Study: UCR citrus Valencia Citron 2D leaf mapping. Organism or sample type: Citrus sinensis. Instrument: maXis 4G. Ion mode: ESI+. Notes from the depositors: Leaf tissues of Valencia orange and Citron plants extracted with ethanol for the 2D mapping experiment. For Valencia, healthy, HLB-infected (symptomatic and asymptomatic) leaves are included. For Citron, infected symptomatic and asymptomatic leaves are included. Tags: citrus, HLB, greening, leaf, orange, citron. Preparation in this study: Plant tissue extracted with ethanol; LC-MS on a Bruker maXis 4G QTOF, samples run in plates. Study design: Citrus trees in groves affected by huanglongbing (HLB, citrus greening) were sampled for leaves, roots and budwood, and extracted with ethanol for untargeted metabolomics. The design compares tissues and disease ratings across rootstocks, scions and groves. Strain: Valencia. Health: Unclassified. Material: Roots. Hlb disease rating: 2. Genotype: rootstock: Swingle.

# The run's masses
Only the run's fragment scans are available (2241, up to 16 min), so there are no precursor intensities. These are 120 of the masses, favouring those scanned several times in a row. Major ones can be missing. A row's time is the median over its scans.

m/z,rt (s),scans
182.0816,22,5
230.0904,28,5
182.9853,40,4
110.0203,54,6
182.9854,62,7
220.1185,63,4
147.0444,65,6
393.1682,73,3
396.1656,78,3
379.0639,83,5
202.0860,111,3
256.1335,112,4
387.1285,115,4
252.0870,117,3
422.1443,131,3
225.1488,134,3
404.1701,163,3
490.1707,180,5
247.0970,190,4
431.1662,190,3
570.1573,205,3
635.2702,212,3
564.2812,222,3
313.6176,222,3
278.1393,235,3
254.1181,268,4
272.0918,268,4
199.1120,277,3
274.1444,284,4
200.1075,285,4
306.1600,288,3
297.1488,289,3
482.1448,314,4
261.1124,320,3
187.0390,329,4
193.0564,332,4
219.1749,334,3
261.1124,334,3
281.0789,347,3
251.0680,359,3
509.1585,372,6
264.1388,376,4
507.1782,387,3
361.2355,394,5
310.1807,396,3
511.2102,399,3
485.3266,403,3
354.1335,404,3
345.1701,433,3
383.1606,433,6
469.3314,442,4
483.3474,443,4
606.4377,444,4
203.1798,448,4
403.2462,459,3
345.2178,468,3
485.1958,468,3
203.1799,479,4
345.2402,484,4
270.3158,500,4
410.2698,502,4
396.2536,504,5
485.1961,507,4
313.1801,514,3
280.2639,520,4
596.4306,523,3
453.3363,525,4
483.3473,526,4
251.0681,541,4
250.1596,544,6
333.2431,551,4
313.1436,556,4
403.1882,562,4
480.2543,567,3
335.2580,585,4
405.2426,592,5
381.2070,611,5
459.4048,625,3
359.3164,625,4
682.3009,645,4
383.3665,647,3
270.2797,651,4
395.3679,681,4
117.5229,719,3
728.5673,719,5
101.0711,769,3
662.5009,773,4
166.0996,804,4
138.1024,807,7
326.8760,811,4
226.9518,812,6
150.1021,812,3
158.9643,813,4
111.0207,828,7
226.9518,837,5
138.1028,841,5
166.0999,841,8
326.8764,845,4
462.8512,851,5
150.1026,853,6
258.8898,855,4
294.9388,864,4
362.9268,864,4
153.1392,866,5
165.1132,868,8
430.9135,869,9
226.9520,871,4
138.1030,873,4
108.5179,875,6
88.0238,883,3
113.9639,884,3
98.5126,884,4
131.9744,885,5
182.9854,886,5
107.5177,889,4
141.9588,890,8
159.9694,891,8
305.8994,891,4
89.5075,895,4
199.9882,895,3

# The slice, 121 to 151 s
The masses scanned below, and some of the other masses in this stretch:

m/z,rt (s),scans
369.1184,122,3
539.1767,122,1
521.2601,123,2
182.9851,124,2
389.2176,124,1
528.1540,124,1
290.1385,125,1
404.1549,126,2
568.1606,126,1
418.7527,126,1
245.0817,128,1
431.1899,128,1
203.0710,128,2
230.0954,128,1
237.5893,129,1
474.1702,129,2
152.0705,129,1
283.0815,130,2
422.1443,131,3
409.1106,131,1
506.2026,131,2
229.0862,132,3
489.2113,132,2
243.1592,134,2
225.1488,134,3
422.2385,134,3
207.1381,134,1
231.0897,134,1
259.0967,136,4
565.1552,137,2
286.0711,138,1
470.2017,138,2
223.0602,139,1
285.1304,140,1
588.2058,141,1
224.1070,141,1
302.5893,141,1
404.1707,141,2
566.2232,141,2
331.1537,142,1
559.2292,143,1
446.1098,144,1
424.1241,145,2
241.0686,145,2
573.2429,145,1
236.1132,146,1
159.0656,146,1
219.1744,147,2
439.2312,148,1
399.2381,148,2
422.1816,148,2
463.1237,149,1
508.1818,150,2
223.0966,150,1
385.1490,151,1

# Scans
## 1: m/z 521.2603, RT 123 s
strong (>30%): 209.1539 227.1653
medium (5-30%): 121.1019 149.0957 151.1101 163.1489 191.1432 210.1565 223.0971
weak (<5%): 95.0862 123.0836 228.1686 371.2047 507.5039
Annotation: C24H41O12+; most likely C24H40O12 as [M+H]+. No structure assigned.
Peak assignments: m/z 227.1653 C13H23O3+; m/z 223.0971 C12H15O4+; m/z 209.1539 C13H21O2+; m/z 191.1432 C13H19O+; m/z 163.1489 C12H19+; m/z 149.0957 C10H13O+; m/z 121.1019 C9H13+

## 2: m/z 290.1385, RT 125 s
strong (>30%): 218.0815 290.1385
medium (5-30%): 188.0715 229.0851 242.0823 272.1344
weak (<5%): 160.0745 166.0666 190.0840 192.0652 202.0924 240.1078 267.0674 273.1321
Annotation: C16H20NO4+; most likely C16H19NO4 as [M+H]+. No structure assigned.
Peak assignments: m/z 290.1385 C16H20NO4+ (precursor); m/z 242.0823 C14H12NO3+; m/z 229.0851 C14H13O3+ (C2H7NO lost); m/z 218.0815 C12H12NO3+ (C4H8O lost); m/z 192.0652 C10H10NO3+ (C6H10O lost); m/z 188.0715 C11H10NO2+; m/z 160.0745 C10H10NO+
Possible structures for C16H19NO4 [M+H]+ (probability): 0.07 COc1cccc2c(=O)c3c(n(C)c12)OC(C)(C)C(O)C3; 0.06 COc1c2c(nc3c(OC)cccc13)OC(C(C)(C)O)C2; 0.03 COc1cccc2c3c(c(=O)n(C)c12)CC(C(C)(C)O)O3; 0.84 something else

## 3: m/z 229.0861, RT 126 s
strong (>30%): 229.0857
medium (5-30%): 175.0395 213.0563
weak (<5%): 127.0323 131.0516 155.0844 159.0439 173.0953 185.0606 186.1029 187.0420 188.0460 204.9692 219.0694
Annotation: Composition C14H13O3+; not identified further.

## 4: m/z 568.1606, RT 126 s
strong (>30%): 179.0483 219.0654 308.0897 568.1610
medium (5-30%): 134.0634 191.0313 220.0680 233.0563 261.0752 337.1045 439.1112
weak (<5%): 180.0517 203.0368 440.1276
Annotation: C24H30N3O11S+; most likely C24H29N3O11S as [M+H]+. No structure assigned. Likely class: Carboxylic acids and derivatives.
Peak assignments: m/z 568.1610 C24H30N3O11S+ (precursor); m/z 233.0563 C11H9N2O4+; m/z 219.0654 C12H11O4+; m/z 203.0368 C8H11O4S+; m/z 191.0313 C5H7N2O6+; m/z 134.0634 C5H12NOS+
Possible structures for C24H29N3O11S [M+H]+ (probability): 0.10 COc1cc2oc(=O)ccc2cc1C(SCC(NC(=O)CCC(N)C(=O)O)C(=O)NCC(=O)O)C(O)C(C)=O; 0.09 CC1(C)Oc2cc(O)c3ccc(=O)oc3c2C(SCC(NC(=O)CCC(N)C(=O)O)C(=O)NCC(=O)O)C1O (in silico); 0.03 CC1(C)Oc2c(O)cc3ccc(=O)oc3c2C(SCC(NC(=O)CCC(N)C(=O)O)C(=O)NCC(=O)O)C1O (in silico); 0.78 something else

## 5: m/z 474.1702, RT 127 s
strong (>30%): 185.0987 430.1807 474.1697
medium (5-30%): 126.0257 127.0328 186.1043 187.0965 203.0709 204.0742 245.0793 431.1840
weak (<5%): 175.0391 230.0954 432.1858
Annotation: Neutral losses: CO2 to 430.1807. Formula candidates: C23H28N3O6S+, score 0.13.

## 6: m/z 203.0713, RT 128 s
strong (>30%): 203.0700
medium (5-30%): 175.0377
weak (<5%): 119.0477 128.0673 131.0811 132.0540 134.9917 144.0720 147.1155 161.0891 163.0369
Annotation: Composition C12H11O3+; not identified further. This scan alone may not settle the call.

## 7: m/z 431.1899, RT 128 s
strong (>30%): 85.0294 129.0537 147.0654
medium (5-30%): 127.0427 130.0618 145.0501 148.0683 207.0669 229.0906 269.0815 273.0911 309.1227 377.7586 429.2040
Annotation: [M+H]+ of C20H30O10; a weak lead is 2-Phenylethyl D-rutinoside, CC1OC(OCC2OC(OCCc3ccccc3)C(O)C(O)C2O)C(O)C(O)C1O or something close to it. Likely class: Organooxygen compounds.
Peak assignments: m/z 229.0906 C7H17O8+; m/z 207.0669 C11H11O4+; m/z 147.0654 C6H11O4+; m/z 145.0501 C6H9O4+; m/z 129.0537 C6H9O3+; m/z 85.0294 C4H5O2+
Possible structures for C20H30O10 [M+H]+ (probability): 0.18 2-Phenylethyl D-rutinoside, CC1OC(OCC2OC(OCCc3ccccc3)C(O)C(O)C2O)C(O)C(O)C1O; 0.82 something else

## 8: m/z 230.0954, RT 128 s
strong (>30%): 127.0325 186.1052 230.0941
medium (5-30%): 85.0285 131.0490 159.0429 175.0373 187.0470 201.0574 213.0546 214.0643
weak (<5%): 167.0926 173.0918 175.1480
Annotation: Composition C9H16N3O2S+; not identified further. Likely class: Carboxylic acids and derivatives. This scan alone may not settle the call.
Peak assignments: m/z 230.0941 C9H16N3O2S+ (precursor); m/z 214.0643 C8H12N3O2S+ (CH4 lost); m/z 186.1052 C8H16N3S+ (CO2 lost); m/z 127.0325 C5H7N2S+; m/z 85.0285 C4H5O2+

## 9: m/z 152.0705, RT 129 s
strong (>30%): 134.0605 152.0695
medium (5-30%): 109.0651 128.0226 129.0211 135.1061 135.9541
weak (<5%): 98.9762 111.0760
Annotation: C8H10NO2+; most likely C8H9NO2 as [M+H]+. No structure assigned. This scan alone may not settle the call.
Peak assignments: m/z 152.0695 C8H10NO2+ (precursor); m/z 134.0605 C8H8NO+ (H2O lost); m/z 109.0651 C7H9O+ (HNCO lost)
Possible structures for C8H9NO2 [M+H]+ (probability): 0.43 N-Methylanthranilic Acid, CNc1ccccc1C(=O)O; 0.04 2-Amino-3-methylbenzoic acid, Cc1cccc(C(=O)O)c1N; 0.53 something else

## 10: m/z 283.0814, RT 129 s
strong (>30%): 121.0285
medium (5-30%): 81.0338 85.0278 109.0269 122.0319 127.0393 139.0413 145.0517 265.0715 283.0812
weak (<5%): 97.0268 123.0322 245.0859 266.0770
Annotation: Composition C13H15O7+; not identified further.
Peak assignments: m/z 283.0812 C13H15O7+ (precursor); m/z 265.0715 C13H13O6+ (H2O lost); m/z 127.0393 C6H7O3+; m/z 121.0285 C7H5O2+; m/z 85.0278 C4H5O2+; m/z 81.0338 C5H5O+

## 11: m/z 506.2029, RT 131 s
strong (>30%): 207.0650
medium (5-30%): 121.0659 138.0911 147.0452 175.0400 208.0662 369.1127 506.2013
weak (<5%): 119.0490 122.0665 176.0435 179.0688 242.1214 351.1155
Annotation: C25H32NO10+; most likely C25H31NO10 as [M+H]+. No structure assigned.
Peak assignments: m/z 506.2013 C25H32NO10+ (precursor); m/z 207.0650 C11H11O4+; m/z 175.0400 C10H7O3+; m/z 147.0452 C9H7O2+; m/z 138.0911 C8H12NO+; m/z 121.0659 C8H9O+; m/z 119.0490 C8H7O+
Possible structures for C25H31NO10 [M+H]+ (probability): 0.19 COc1cc(C=CC(=O)OCC2OC(Oc3ccc(CCN)cc3)C(O)C(O)C2O)cc(OC)c1O (in silico); 0.81 something else

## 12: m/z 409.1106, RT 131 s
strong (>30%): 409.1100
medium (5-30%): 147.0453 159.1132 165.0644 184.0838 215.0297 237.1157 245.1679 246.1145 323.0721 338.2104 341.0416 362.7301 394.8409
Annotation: Tentative composition C17H22NaO10+. This scan alone may not settle the call.

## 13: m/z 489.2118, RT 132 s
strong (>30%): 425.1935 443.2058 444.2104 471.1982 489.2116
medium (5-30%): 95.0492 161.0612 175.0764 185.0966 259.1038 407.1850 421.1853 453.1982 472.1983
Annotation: C26H33O9+; most likely C26H32O9 as [M+H]+. No structure assigned.
Peak assignments: m/z 489.2116 C26H33O9+ (precursor); m/z 471.1982 C26H31O8+ (H2O lost); m/z 443.2058 C25H31O7+ (CH2O2 lost); m/z 425.1935 C25H29O6+ (CH2O2 + H2O lost); m/z 421.1853 C22H29O8+ (C4H4O lost); m/z 407.1850 C25H27O5+; m/z 259.1038 C8H19O9+; m/z 185.0966 C13H13O+; m/z 175.0764 C11H11O2+; m/z 161.0612 C10H9O2+; m/z 95.0492 C6H7O+
Possible structures for C26H32O9 [M+H]+ (probability): 0.07 Limonoate A-ring-lactone, CC1(C)OC2CC(=O)OCC23C1CC(=O)C1(C)C3CCC(C)(C(O)c2ccoc2)C12OC2C(=O)O; 0.05 CC1(C)OC(=O)CC(O)C2(C)C1CC(=O)C1(C)C2C(O)CC2(C)C(c3ccoc3)OC(=O)C3OC321; 0.05 isolimonoic acid, CC1(C)OCC2(C(O)CC(=O)O)C1CC(=O)C1(C)C2CCC2(C)C(c3ccoc3)OC(=O)C3OC321; 0.04 Ichangin, CC(C)(O)C1CC(=O)C2(C)C(CCC3(C)C(c4ccoc4)OC(=O)C4OC432)C12COC(=O)CC2O; 0.79 something else

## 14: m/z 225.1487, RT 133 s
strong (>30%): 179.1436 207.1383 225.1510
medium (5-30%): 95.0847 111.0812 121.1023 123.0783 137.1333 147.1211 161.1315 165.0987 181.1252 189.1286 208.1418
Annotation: C13H21O3+; most likely C13H20O3 as [M+H]+. No structure assigned.
Peak assignments: m/z 225.1510 C13H21O3+ (precursor); m/z 207.1383 C13H19O2+ (H2O lost); m/z 189.1286 C13H17O+ (2 H2O lost); m/z 179.1436 C12H19O+ (CH2O2 lost); m/z 161.1315 C12H17+ (CH2O2 + H2O lost); m/z 137.1333 C10H17+ (C3H4O3 lost); m/z 121.1023 C9H13+; m/z 111.0812 C7H11O+; m/z 95.0847 C7H11+

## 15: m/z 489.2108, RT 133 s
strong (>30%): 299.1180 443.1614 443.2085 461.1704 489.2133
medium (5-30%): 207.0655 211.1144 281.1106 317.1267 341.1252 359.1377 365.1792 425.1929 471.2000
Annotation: Tentative composition C26H33O9+.

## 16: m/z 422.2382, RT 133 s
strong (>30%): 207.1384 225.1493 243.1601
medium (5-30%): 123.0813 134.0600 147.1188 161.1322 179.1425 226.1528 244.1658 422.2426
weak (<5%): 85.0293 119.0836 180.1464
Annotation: C19H36NO9+; most likely C19H32O9 as [M+NH4]+. No structure assigned.
Peak assignments: m/z 422.2426 C19H36NO9+ (precursor); m/z 243.1601 C13H23O4+; m/z 225.1493 C13H21O3+; m/z 207.1384 C13H19O2+; m/z 179.1425 C12H19O+; m/z 161.1322 C12H17+; m/z 123.0813 C8H11O+

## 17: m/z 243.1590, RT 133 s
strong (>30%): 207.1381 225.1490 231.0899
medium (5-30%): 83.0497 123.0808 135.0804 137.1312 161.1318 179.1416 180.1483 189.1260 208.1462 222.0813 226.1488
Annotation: C13H23O4+; most likely C13H22O4 as [M+H]+. No structure assigned.
Peak assignments: m/z 225.1490 C13H21O3+ (H2O lost); m/z 207.1381 C13H19O2+ (2 H2O lost); m/z 189.1260 C13H17O+ (3 H2O lost); m/z 161.1318 C12H17+; m/z 137.1312 C10H17+; m/z 123.0808 C8H11O+; m/z 83.0497 C5H7O+

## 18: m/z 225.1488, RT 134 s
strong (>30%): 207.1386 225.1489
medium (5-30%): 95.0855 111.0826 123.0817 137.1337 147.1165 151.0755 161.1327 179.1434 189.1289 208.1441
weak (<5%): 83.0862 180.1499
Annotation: Comes out with scan 17, and the two masses fit one molecule, C13H22O4, as [M+H]+ there and [M+H-H2O]+ here. The ion is then C13H21O3+.
Peak assignments: m/z 225.1489 C13H21O3+ (precursor); m/z 207.1386 C13H19O2+ (H2O lost); m/z 189.1289 C13H17O+ (2 H2O lost); m/z 179.1434 C12H19O+ (CH2O2 lost); m/z 161.1327 C12H17+ (CH2O2 + H2O lost); m/z 147.1165 C11H15+ (C2H6O3 lost); m/z 123.0817 C8H11O+; m/z 95.0855 C7H11+; m/z 83.0862 C6H11+

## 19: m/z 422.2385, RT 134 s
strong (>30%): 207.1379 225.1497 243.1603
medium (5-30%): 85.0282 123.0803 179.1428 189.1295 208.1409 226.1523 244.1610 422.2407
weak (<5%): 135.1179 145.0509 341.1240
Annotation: C19H36NO9+; most likely C19H32O9 as [M+NH4]+. No structure assigned.
Peak assignments: m/z 422.2407 C19H36NO9+ (precursor); m/z 243.1603 C13H23O4+; m/z 225.1497 C13H21O3+; m/z 207.1379 C13H19O2+; m/z 179.1428 C12H19O+; m/z 123.0803 C8H11O+; m/z 85.0282 C4H5O2+

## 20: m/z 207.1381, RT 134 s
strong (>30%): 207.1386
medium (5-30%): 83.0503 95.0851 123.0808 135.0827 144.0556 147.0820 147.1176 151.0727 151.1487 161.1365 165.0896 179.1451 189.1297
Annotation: Composition C13H19O2+; not identified further.

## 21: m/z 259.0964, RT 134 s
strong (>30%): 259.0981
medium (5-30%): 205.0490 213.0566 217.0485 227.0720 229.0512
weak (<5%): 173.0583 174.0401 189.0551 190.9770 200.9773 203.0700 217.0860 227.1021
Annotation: Composition C15H15O4+; not identified further.
Peak assignments: m/z 259.0981 C15H15O4+ (precursor); m/z 229.0512 C13H9O4+ (C2H6 lost); m/z 227.0720 C14H11O3+ (CH4O lost); m/z 217.0860 C13H13O3+ (C2H2O lost); m/z 217.0485 C12H9O4+ (C3H6 lost); m/z 213.0566 C13H9O3+ (C2H6O lost); m/z 205.0490 C11H9O4+ (C4H6 lost); m/z 203.0700 C12H11O3+ (C3H4O lost); m/z 189.0551 C11H9O3+ (C4H6O lost)

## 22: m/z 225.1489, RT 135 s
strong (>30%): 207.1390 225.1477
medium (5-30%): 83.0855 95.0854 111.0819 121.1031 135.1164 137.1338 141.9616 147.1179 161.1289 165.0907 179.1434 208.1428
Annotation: Appears at about the same time as scan 17, and together they fit one molecule, C13H22O4, as [M+H]+ there and [M+H-H2O]+ here. The ion is then C13H21O3+.
Peak assignments: m/z 225.1477 C13H21O3+ (precursor); m/z 207.1390 C13H19O2+ (H2O lost); m/z 179.1434 C12H19O+ (CH2O2 lost); m/z 165.0907 C10H13O2+ (C3H8O lost); m/z 147.1179 C11H15+ (C2H6O3 lost); m/z 137.1338 C10H17+ (C3H4O3 lost); m/z 135.1164 C10H15+ (C3H6O3 lost); m/z 111.0819 C7H11O+; m/z 95.0854 C7H11+; m/z 83.0855 C6H11+

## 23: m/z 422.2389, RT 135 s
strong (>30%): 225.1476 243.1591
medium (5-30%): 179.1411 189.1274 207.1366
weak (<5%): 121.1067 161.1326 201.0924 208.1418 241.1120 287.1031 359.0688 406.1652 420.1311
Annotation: C19H36NO9+; most likely C19H32O9 as [M+NH4]+. No structure assigned.
Peak assignments: m/z 243.1591 C13H23O4+; m/z 225.1476 C13H21O3+; m/z 207.1366 C13H19O2+; m/z 189.1274 C13H17O+; m/z 161.1326 C12H17+

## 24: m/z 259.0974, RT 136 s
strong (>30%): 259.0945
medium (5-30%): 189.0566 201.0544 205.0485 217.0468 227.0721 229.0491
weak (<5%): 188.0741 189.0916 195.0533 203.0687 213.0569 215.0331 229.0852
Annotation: C15H15O4+; most likely C15H14O4 as [M+H]+. No structure assigned.
Peak assignments: m/z 259.0945 C15H15O4+ (precursor); m/z 229.0852 C14H13O3+ (CH2O lost); m/z 229.0491 C13H9O4+ (C2H6 lost); m/z 227.0721 C14H11O3+ (CH4O lost); m/z 215.0331 C12H7O4+ (C3H8 lost); m/z 213.0569 C13H9O3+ (C2H6O lost); m/z 205.0485 C11H9O4+ (C4H6 lost); m/z 203.0687 C12H11O3+ (C3H4O lost); m/z 201.0544 C12H9O3+ (C3H6O lost); m/z 189.0916 C12H13O2+ (C3H2O2 lost); m/z 189.0566 C11H9O3+ (C4H6O lost)
Possible structures for C15H14O4 [M+H]+ (probability): 0.16 5-Methoxyseselin, COc1cc2c(c3oc(=O)ccc13)C=CC(C)(C)O2; 0.11 Xanthoxyletin, COc1c2c(cc3oc(=O)ccc13)OC(C)(C)C=C2; 0.05 Alloxanthoxyletin, COc1cc2oc(=O)ccc2c2c1C=CC(C)(C)O2; 0.68 something else

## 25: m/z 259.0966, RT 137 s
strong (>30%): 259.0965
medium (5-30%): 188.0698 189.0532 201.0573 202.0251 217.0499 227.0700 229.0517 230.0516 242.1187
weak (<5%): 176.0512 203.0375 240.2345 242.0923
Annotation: Tentative composition C15H15O4+.

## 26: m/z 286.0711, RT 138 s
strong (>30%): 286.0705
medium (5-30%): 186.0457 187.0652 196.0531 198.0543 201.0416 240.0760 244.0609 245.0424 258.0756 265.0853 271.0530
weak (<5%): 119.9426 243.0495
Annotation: Tentative composition C15H12NO5+.

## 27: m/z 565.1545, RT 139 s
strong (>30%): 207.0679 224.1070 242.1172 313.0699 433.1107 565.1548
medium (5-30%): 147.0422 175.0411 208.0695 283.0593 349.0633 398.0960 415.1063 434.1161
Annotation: Composition C26H29O14+; not identified further.

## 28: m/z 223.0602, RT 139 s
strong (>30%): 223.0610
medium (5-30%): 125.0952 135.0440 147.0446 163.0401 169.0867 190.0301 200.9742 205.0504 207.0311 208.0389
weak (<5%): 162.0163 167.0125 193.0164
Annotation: C11H11O5+; most likely C11H10O5 as [M+H]+. No structure assigned.
Peak assignments: m/z 223.0610 C11H11O5+ (precursor); m/z 205.0504 C11H9O4+ (H2O lost); m/z 163.0401 C9H7O3+ (C2H4O2 lost); m/z 147.0446 C9H7O2+ (C2H4O3 lost); m/z 135.0440 C8H7O2+ (C3H4O3 lost)
Possible structures for C11H10O5 [M+H]+ (probability): 0.07 Leptodactylone, COc1cc(OC)c2ccc(=O)oc2c1O; 0.03 Arteminin, COc1cc(OC)c2oc(=O)ccc2c1O; 0.90 something else

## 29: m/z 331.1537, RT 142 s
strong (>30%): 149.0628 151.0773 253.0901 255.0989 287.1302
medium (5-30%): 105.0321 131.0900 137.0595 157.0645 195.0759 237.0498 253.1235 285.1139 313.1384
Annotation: Tentative composition C19H23O5+. Much of the strong signal is not assigned to this ion.

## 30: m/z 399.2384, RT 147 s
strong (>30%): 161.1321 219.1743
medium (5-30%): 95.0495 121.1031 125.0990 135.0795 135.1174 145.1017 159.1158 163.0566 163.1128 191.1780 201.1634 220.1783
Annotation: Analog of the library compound (CC1=C(CCC(C)OC2OC(CO)C(O)C(O)C2O)C(C)(C)CC(=O)C1); mass difference +26.0157, +C2H2. 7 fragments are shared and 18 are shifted. Likely C21H34O7, observed as [M+H]+. The scaffold is a hypothesis.
Peak assignments: m/z 219.1743 C15H23O+; m/z 201.1634 C15H21+; m/z 191.1780 C14H23+; m/z 163.1128 C11H15O+; m/z 161.1321 C12H17+; m/z 159.1158 C12H15+; m/z 145.1017 C11H13+; m/z 135.1174 C10H15+; m/z 135.0795 C9H11O+; m/z 95.0495 C6H7O+

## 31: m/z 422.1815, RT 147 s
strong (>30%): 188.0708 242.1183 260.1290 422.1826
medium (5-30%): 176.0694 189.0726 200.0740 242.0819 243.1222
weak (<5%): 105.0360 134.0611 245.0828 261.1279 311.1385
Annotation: C21H28NO8+; most likely C21H27NO8 as [M+H]+. No structure assigned. Likely class: Quinolines and derivatives.
Peak assignments: m/z 422.1826 C21H28NO8+ (precursor); m/z 261.1279 C19H17O+; m/z 260.1290 C15H18NO3+; m/z 245.0828 C14H13O4+; m/z 242.1183 C15H16NO2+; m/z 242.0819 C14H12NO3+; m/z 188.0708 C11H10NO2+; m/z 176.0694 C10H10NO2+; m/z 134.0611 C8H8NO+

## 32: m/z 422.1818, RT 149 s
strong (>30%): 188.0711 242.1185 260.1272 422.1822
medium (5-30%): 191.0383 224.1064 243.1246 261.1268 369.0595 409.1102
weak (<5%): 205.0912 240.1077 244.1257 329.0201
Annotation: C21H28NO8+; most likely C21H27NO8 as [M+H]+. No structure assigned. Likely class: Quinolines and derivatives.
Peak assignments: m/z 422.1822 C21H28NO8+ (precursor); m/z 261.1268 C19H17O+; m/z 260.1272 C15H18NO3+; m/z 242.1185 C15H16NO2+; m/z 240.1077 C8H18NO7+; m/z 224.1064 C15H14NO+; m/z 188.0711 C11H10NO2+

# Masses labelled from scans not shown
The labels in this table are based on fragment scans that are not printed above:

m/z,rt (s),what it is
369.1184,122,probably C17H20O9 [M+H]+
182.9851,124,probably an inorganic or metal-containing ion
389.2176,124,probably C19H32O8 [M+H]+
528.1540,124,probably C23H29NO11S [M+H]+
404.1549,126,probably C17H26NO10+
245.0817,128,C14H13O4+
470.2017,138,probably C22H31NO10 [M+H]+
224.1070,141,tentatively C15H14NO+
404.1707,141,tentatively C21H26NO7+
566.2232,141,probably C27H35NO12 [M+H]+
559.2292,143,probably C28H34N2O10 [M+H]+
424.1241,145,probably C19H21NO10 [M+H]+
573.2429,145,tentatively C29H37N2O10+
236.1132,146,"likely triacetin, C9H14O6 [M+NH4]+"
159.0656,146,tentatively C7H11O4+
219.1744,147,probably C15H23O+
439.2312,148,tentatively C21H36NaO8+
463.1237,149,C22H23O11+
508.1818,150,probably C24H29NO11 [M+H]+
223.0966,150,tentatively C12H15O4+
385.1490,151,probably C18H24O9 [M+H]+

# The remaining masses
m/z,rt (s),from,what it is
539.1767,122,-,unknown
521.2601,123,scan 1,probably C24H40O12 [M+H]+
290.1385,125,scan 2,probably C16H19NO4 [M+H]+
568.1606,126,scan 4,probably C24H29N3O11S [M+H]+
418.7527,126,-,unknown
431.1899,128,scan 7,"tentatively 2-Phenylethyl D-rutinoside or an isomer, C20H30O10 [M+H]+"
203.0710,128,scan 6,probably C12H11O3+
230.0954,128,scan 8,probably C9H16N3O2S+
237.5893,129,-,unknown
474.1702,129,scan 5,unknown
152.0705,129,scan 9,probably C8H9NO2 [M+H]+
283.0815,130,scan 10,C13H15O7+
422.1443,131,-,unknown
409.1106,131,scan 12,tentatively C17H22NaO10+
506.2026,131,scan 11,probably C25H31NO10 [M+H]+
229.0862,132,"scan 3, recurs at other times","probably C14H13O3+ (perhaps background, or a peak's tail)"
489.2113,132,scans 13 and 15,probably C26H32O9 [M+H]+
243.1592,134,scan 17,probably C13H22O4 [M+H]+
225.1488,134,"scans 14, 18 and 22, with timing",probably [M+H-H2O]+ of the molecule that gives 243.1592 (C13H22O4)
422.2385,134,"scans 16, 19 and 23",probably C19H32O9 [M+NH4]+
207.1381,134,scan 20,probably C13H19O2+
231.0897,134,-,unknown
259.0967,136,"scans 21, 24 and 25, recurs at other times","probably C15H14O4 [M+H]+ (perhaps background, or a peak's tail)"
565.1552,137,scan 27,probably C26H29O14+
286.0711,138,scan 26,tentatively C15H12NO5+
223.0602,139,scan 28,probably C11H10O5 [M+H]+
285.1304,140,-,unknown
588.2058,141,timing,probably [M+Na]+ of the molecule that gives 566.2232 (C27H35NO12)
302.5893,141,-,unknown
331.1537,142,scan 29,tentatively C19H23O5+ (the spectrum may be mixed)
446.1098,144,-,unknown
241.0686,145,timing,probably [M+Na]+ of the molecule that gives 236.1132 (likely triacetin)
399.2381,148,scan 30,probably C21H34O7 [M+H]+
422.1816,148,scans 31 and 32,probably C21H27NO8 [M+H]+

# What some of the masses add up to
- At 134 s, 2 masses probably come from one molecule, C13H22O4: 243.1592 [M+H]+ and 225.1488 [M+H-H2O]+.
- At 141 s, 2 masses probably come from one molecule, C27H35NO12: 566.2232 [M+H]+ and 588.2058 [M+Na]+.
- At 146 s, 2 masses probably come from one molecule, likely triacetin (C9H14O6): 236.1132 [M+NH4]+ and 241.0686 [M+Na]+.